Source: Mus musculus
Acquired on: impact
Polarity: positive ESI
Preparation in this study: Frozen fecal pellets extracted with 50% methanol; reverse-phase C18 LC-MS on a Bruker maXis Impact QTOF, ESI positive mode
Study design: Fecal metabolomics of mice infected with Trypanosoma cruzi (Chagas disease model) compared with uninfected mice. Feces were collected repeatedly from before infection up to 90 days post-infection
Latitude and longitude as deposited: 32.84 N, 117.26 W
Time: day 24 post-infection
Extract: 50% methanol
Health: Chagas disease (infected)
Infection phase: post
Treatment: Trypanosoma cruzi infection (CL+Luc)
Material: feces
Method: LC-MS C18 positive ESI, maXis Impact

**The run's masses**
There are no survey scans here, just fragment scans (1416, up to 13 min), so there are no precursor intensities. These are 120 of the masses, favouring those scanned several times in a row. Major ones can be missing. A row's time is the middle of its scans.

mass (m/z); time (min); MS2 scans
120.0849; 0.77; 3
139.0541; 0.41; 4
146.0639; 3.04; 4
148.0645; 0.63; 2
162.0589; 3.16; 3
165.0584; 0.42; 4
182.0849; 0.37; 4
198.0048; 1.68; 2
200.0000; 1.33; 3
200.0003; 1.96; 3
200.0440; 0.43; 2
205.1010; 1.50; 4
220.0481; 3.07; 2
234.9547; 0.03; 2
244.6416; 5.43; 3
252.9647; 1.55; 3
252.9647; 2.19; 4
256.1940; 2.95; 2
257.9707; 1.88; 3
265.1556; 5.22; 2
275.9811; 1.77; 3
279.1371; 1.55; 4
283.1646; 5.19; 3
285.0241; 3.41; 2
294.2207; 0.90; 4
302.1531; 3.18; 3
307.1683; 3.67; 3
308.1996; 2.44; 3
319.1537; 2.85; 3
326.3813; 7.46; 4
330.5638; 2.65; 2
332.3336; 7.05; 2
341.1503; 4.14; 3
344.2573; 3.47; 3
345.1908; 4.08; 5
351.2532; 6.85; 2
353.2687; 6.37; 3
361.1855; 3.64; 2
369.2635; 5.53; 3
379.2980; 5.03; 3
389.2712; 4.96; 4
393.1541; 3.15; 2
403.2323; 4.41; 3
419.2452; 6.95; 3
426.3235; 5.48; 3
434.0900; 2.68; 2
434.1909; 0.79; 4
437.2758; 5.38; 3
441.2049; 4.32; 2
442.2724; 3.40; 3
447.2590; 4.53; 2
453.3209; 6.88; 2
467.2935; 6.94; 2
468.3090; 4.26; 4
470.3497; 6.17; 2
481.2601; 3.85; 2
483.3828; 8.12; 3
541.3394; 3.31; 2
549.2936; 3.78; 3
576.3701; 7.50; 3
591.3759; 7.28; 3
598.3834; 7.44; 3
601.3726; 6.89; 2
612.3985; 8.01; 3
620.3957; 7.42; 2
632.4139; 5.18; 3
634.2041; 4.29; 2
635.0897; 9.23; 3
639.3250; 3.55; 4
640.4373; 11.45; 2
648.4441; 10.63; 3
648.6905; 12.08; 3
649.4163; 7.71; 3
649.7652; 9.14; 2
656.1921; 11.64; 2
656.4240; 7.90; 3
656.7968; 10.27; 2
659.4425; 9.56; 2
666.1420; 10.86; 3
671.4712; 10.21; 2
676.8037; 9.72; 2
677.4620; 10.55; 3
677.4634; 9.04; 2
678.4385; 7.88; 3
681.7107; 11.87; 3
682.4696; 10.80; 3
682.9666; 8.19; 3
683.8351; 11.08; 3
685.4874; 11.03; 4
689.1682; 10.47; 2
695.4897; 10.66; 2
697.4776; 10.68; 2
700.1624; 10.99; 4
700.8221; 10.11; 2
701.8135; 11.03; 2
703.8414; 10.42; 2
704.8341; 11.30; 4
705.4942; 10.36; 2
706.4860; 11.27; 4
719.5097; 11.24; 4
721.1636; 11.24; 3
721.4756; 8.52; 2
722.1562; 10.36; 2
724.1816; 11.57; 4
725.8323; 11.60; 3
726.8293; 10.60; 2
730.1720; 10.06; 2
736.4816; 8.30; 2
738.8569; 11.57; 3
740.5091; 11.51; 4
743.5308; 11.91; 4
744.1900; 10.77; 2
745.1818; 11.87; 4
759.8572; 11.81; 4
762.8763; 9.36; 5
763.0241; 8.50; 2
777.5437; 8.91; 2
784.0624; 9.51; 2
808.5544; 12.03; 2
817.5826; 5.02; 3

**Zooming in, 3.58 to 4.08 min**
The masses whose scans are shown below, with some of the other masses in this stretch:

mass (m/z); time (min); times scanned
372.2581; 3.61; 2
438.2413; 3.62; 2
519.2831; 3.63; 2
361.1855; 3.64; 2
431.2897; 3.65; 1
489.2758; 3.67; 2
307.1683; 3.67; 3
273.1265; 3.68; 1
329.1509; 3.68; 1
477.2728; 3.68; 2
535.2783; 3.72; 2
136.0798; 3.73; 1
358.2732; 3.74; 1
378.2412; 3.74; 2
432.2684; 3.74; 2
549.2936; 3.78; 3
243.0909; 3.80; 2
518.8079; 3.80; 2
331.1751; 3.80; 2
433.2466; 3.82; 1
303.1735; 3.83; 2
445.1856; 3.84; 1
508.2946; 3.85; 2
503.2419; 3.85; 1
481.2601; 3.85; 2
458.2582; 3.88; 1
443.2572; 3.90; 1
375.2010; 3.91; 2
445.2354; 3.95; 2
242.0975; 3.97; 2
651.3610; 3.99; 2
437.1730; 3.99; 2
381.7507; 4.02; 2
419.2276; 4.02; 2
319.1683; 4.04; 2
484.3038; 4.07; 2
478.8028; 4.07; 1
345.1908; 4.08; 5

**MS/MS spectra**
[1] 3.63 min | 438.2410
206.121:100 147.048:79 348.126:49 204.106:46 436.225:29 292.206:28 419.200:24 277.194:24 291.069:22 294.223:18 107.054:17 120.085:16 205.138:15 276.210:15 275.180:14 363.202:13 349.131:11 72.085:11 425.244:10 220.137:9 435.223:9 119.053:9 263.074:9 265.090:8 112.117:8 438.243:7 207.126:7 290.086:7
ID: Best ion formula, uncertain: C25H32N3O4+. Some main peaks are unassigned, so the spectrum may be mixed.

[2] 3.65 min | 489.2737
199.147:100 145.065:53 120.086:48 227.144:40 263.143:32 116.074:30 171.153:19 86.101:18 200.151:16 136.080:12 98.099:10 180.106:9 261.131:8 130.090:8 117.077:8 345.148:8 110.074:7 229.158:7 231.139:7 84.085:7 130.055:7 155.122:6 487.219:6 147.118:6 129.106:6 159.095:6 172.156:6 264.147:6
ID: Best ion formula, uncertain: C25H37N4O6+.

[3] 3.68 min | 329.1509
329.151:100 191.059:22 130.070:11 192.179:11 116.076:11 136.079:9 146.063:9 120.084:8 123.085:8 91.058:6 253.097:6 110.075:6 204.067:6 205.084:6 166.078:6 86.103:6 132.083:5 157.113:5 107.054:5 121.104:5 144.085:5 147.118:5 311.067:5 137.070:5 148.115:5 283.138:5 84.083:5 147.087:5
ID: Best ion formula, uncertain: C16H22N2NaO4+. Another ion of the same compound would help confirm this.

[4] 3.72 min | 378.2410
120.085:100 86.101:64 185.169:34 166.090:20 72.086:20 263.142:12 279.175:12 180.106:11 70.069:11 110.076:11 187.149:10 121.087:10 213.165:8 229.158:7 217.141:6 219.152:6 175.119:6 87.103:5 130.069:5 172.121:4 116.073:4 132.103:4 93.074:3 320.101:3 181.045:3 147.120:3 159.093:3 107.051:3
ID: Ion formula C20H32N3O4+; adduct and structure open. This scan alone may not settle the call. Some main peaks are unassigned, so the spectrum may be mixed.

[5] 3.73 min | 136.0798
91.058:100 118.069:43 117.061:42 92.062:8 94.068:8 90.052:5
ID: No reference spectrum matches. Candidate ion formulas, none certain: C5H14NOS+, score 0.75. Top candidate: [M+H]+ of C5H13NOS. Under C5H14NOS+: peaks explained: 118.069 C5H12NS+, 91.058 C4H11S+. Mass differences fit H2O to 118.069, CH3NO to 91.058.

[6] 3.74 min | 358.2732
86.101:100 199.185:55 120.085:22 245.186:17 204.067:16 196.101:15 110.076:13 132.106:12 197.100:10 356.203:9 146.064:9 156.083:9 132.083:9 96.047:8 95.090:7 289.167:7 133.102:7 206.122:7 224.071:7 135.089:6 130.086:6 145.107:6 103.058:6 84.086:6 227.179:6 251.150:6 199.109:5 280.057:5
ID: Best ion formula, uncertain: C18H36N3O4+. Some main peaks are unassigned, so the spectrum may be mixed.

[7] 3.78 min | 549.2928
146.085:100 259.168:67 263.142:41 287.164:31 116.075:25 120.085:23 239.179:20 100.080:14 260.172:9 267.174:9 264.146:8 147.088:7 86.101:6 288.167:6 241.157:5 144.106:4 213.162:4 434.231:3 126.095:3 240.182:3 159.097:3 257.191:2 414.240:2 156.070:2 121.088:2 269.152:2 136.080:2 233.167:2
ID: Best ion formula, uncertain: C27H41N4O8+. (p = 0.63).
Fragment ions: 263.142 C14H19N2O3+ | 241.157 C12H21N2O3+

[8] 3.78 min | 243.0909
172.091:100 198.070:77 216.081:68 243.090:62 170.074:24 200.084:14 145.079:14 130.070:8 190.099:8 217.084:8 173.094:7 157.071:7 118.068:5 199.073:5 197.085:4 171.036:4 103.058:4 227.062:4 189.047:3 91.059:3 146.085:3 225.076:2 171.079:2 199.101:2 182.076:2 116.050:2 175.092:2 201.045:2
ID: Ion formula C12H11N4O2+; adduct and structure open. May be an in-source fragment. Some main peaks are unassigned, so the spectrum may be mixed.

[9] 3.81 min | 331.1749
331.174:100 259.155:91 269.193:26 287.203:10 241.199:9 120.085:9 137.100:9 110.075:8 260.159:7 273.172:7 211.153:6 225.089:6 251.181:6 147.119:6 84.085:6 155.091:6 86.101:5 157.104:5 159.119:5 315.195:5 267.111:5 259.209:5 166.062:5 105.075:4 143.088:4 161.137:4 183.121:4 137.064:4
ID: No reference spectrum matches. Candidate ion formulas, none certain: C20H27O2S+, score 0.10.

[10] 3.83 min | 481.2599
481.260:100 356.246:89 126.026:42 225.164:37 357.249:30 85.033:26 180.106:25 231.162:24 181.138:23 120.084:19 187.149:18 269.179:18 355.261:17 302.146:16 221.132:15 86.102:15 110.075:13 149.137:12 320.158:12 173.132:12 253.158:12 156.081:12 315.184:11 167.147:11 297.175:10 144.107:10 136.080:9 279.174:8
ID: Likely formula C21H40N2O8S ([M+H]+, ion C21H41N2O8S+). This scan alone may not settle the call. (p = 0.89).
Ranked candidates for C21H40N2O8S [M+H]+: C[N+](C)(C)CC(CC(=O)[O-])OC(=O)CCCCCCCCCCC(=O)NCCS(=O)(=O)O (in silico): 0.18 | other: 0.82
Fragment ions: 356.246 C19H34NO5+ | 355.261 C19H35N2O4+ | 320.158 C14H26NO5S+ | 315.184 C16H27O6+ | 302.146 C14H24NO4S+ | 297.175 C13H29O5S+ | 279.174 C12H27N2O3S+ | 231.162 C12H23O4+ | 225.164 C17H21+ | 187.149 C14H19+ | 180.106 C7H18NO2S+ | 173.132 C13H17+ | 156.081 C11H10N+ | 136.080 C5H14NOS+ | 120.084 C5H14NS+

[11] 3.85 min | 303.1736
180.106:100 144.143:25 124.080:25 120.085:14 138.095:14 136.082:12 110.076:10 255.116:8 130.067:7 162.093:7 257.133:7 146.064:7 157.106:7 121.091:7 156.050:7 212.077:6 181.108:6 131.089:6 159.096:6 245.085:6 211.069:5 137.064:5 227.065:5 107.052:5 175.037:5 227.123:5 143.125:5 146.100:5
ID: Best ion formula, uncertain: C17H23N2O3+. This scan alone may not settle the call. Some main peaks are unassigned, so the spectrum may be mixed.

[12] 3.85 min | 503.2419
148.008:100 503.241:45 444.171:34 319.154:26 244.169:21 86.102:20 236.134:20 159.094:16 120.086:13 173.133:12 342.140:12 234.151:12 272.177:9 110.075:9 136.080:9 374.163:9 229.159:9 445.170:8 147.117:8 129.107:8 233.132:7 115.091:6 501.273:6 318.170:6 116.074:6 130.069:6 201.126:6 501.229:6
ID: Appears at about the same time as scan 10, and together they fit one molecule, C21H40N2O8S, as [M+H]+ there and [M+Na]+ here. The ion is then C21H40N2NaO8S+.
Ranked candidates for C21H40N2O8S [M+Na]+: C[N+](C)(C)CC(CC(=O)[O-])OC(=O)CCCCCCCCCCC(=O)NCCS(=O)(=O)O (in silico): 0.18 | other: 0.82
Fragment ions: 503.241 C21H40N2NaO8S+ (precursor) | 444.171 C18H31NNaO8S+ | 236.134 C10H22NO3S+ | 234.151 C14H20NO2+ | 148.008 C4H6NO3S+ | 147.117 C11H15+ | 136.080 C5H14NOS+ | 130.069 C6H12NS+ | 120.086 C5H14NS+

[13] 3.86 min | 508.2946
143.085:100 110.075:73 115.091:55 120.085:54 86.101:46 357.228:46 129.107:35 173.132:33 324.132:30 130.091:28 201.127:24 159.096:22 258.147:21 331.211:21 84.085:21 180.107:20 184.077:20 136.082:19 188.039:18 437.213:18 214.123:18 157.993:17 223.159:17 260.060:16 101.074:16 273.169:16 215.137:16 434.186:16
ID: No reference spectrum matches. No formula scored well.

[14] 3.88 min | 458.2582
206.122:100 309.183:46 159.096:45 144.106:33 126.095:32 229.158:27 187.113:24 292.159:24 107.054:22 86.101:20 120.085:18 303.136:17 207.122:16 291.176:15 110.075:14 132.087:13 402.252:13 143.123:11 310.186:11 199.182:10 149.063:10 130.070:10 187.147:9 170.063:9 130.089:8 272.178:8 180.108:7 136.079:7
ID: Best ion formula, uncertain: C26H36NO6+. The call may need more than this one scan. Some main peaks are unassigned, so the spectrum may be mixed.

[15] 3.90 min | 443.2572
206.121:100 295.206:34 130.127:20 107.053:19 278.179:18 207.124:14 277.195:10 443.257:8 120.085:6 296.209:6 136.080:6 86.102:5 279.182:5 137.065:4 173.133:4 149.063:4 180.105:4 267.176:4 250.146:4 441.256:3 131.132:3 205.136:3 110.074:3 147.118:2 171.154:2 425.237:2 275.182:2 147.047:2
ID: Best ion formula, uncertain: C25H35N2O5+. This scan alone may not settle the call. Some main peaks are unassigned, so the spectrum may be mixed.

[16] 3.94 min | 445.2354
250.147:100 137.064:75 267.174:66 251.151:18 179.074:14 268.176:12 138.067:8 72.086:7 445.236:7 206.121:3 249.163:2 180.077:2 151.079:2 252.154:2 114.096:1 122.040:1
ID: Tentatively JBIR-94, COc1cc(CCC(=O)NCCCCNC(=O)CCc2ccc(O)c(OC)c2)ccc1O (C24H32N2O6, [M+H]+). (p = 0.69). Likely class: Phenols.
Ranked candidates for C24H32N2O6 [M+H]+: JBIR-94, COc1cc(CCC(=O)NCCCCNC(=O)CCc2ccc(O)c(OC)c2)ccc1O: 0.69 | other: 0.31

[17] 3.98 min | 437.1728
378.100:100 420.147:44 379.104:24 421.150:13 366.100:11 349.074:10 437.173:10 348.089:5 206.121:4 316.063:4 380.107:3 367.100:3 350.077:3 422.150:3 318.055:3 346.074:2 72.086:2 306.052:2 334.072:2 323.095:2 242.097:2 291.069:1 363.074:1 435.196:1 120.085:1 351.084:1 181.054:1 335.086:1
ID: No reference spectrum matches. Candidate ion formulas, none certain: C16H29N4O8S+, score 0.29. Mass differences fit NH3 to 420.147, C3H9N to 378.100.

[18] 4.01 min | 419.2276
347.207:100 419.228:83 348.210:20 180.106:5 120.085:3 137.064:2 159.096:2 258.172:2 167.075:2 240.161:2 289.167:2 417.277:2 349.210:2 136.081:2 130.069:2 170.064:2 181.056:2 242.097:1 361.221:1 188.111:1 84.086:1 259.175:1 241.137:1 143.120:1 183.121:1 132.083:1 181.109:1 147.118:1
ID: Likely formula C18H36O9 ([M+Na]+, ion C18H36NaO9+). (p = 0.89). Likely class: Carboxylic acids and derivatives.
Ranked candidates for C18H36O9 [M+Na]+: CCCOCCOCCOCCOCCOCCOCCOCCC(=O)O: 0.06 | O=C(O)CCOCCCOCCCOCCCOCCCOCC(O)CO (in silico): 0.04 | CC(C)OCCOCCOCCOCCOCCOCCOCCC(=O)O: 0.04 | COCCOCCOCCOCCOCCCOCCCOCCC(=O)O (in silico): 0.03 | other: 0.83

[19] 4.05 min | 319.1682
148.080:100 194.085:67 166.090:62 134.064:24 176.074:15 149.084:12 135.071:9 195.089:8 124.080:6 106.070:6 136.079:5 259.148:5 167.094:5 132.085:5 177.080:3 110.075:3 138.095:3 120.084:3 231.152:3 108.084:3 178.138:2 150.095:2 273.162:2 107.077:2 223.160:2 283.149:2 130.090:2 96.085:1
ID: Ion formula C17H23N2O4+; adduct and structure open. This scan alone may not settle the call. Some main peaks are unassigned, so the spectrum may be mixed.

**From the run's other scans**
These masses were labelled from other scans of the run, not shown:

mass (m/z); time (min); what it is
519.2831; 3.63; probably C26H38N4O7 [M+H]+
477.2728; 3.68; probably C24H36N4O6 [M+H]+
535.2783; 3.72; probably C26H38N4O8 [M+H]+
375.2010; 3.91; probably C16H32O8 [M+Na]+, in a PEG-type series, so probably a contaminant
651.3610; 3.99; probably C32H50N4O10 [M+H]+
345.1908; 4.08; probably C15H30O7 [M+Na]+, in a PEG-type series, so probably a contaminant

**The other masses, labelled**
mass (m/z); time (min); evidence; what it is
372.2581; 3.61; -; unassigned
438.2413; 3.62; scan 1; tentatively C25H32N3O4+ (the spectrum may be mixed)
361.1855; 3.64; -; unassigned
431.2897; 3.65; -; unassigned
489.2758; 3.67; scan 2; tentatively C25H37N4O6+
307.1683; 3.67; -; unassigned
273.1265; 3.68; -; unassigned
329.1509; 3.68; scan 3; tentatively C16H22N2NaO4+
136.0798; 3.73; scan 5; unassigned
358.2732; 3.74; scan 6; tentatively C18H36N3O4+ (the spectrum may be mixed)
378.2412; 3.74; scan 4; probably C20H32N3O4+ (the spectrum may be mixed)
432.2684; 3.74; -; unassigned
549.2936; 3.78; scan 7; tentatively C27H41N4O8+
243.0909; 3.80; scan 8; probably C12H11N4O2+ (the spectrum may be mixed)
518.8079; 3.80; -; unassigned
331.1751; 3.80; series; likely an ethoxylated polymer, in a series with steps of C2H4O
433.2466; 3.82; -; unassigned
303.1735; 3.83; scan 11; tentatively C17H23N2O3+ (the spectrum may be mixed)
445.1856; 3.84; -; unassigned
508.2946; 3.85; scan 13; unassigned
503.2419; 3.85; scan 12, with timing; probably [M+Na]+ of the molecule that gives 481.2601 (C21H40N2O8S)
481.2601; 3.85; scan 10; probably C21H40N2O8S [M+H]+
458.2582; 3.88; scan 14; tentatively C26H36NO6+ (the spectrum may be mixed)
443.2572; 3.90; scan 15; tentatively C25H35N2O5+ (the spectrum may be mixed)
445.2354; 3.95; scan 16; tentatively JBIR-94, C24H32N2O6 [M+H]+
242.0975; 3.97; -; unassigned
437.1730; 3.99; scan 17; unassigned
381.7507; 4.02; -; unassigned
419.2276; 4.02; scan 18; probably C18H36O9 [M+Na]+, in a PEG-type series, so probably a contaminant
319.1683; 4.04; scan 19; probably C17H23N2O4+ (the spectrum may be mixed)
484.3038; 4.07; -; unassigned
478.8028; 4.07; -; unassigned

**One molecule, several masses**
- At 3.85 min, 2 masses probably come from one molecule, C21H40N2O8S: 481.2601 [M+H]+ and 503.2419 [M+Na]+.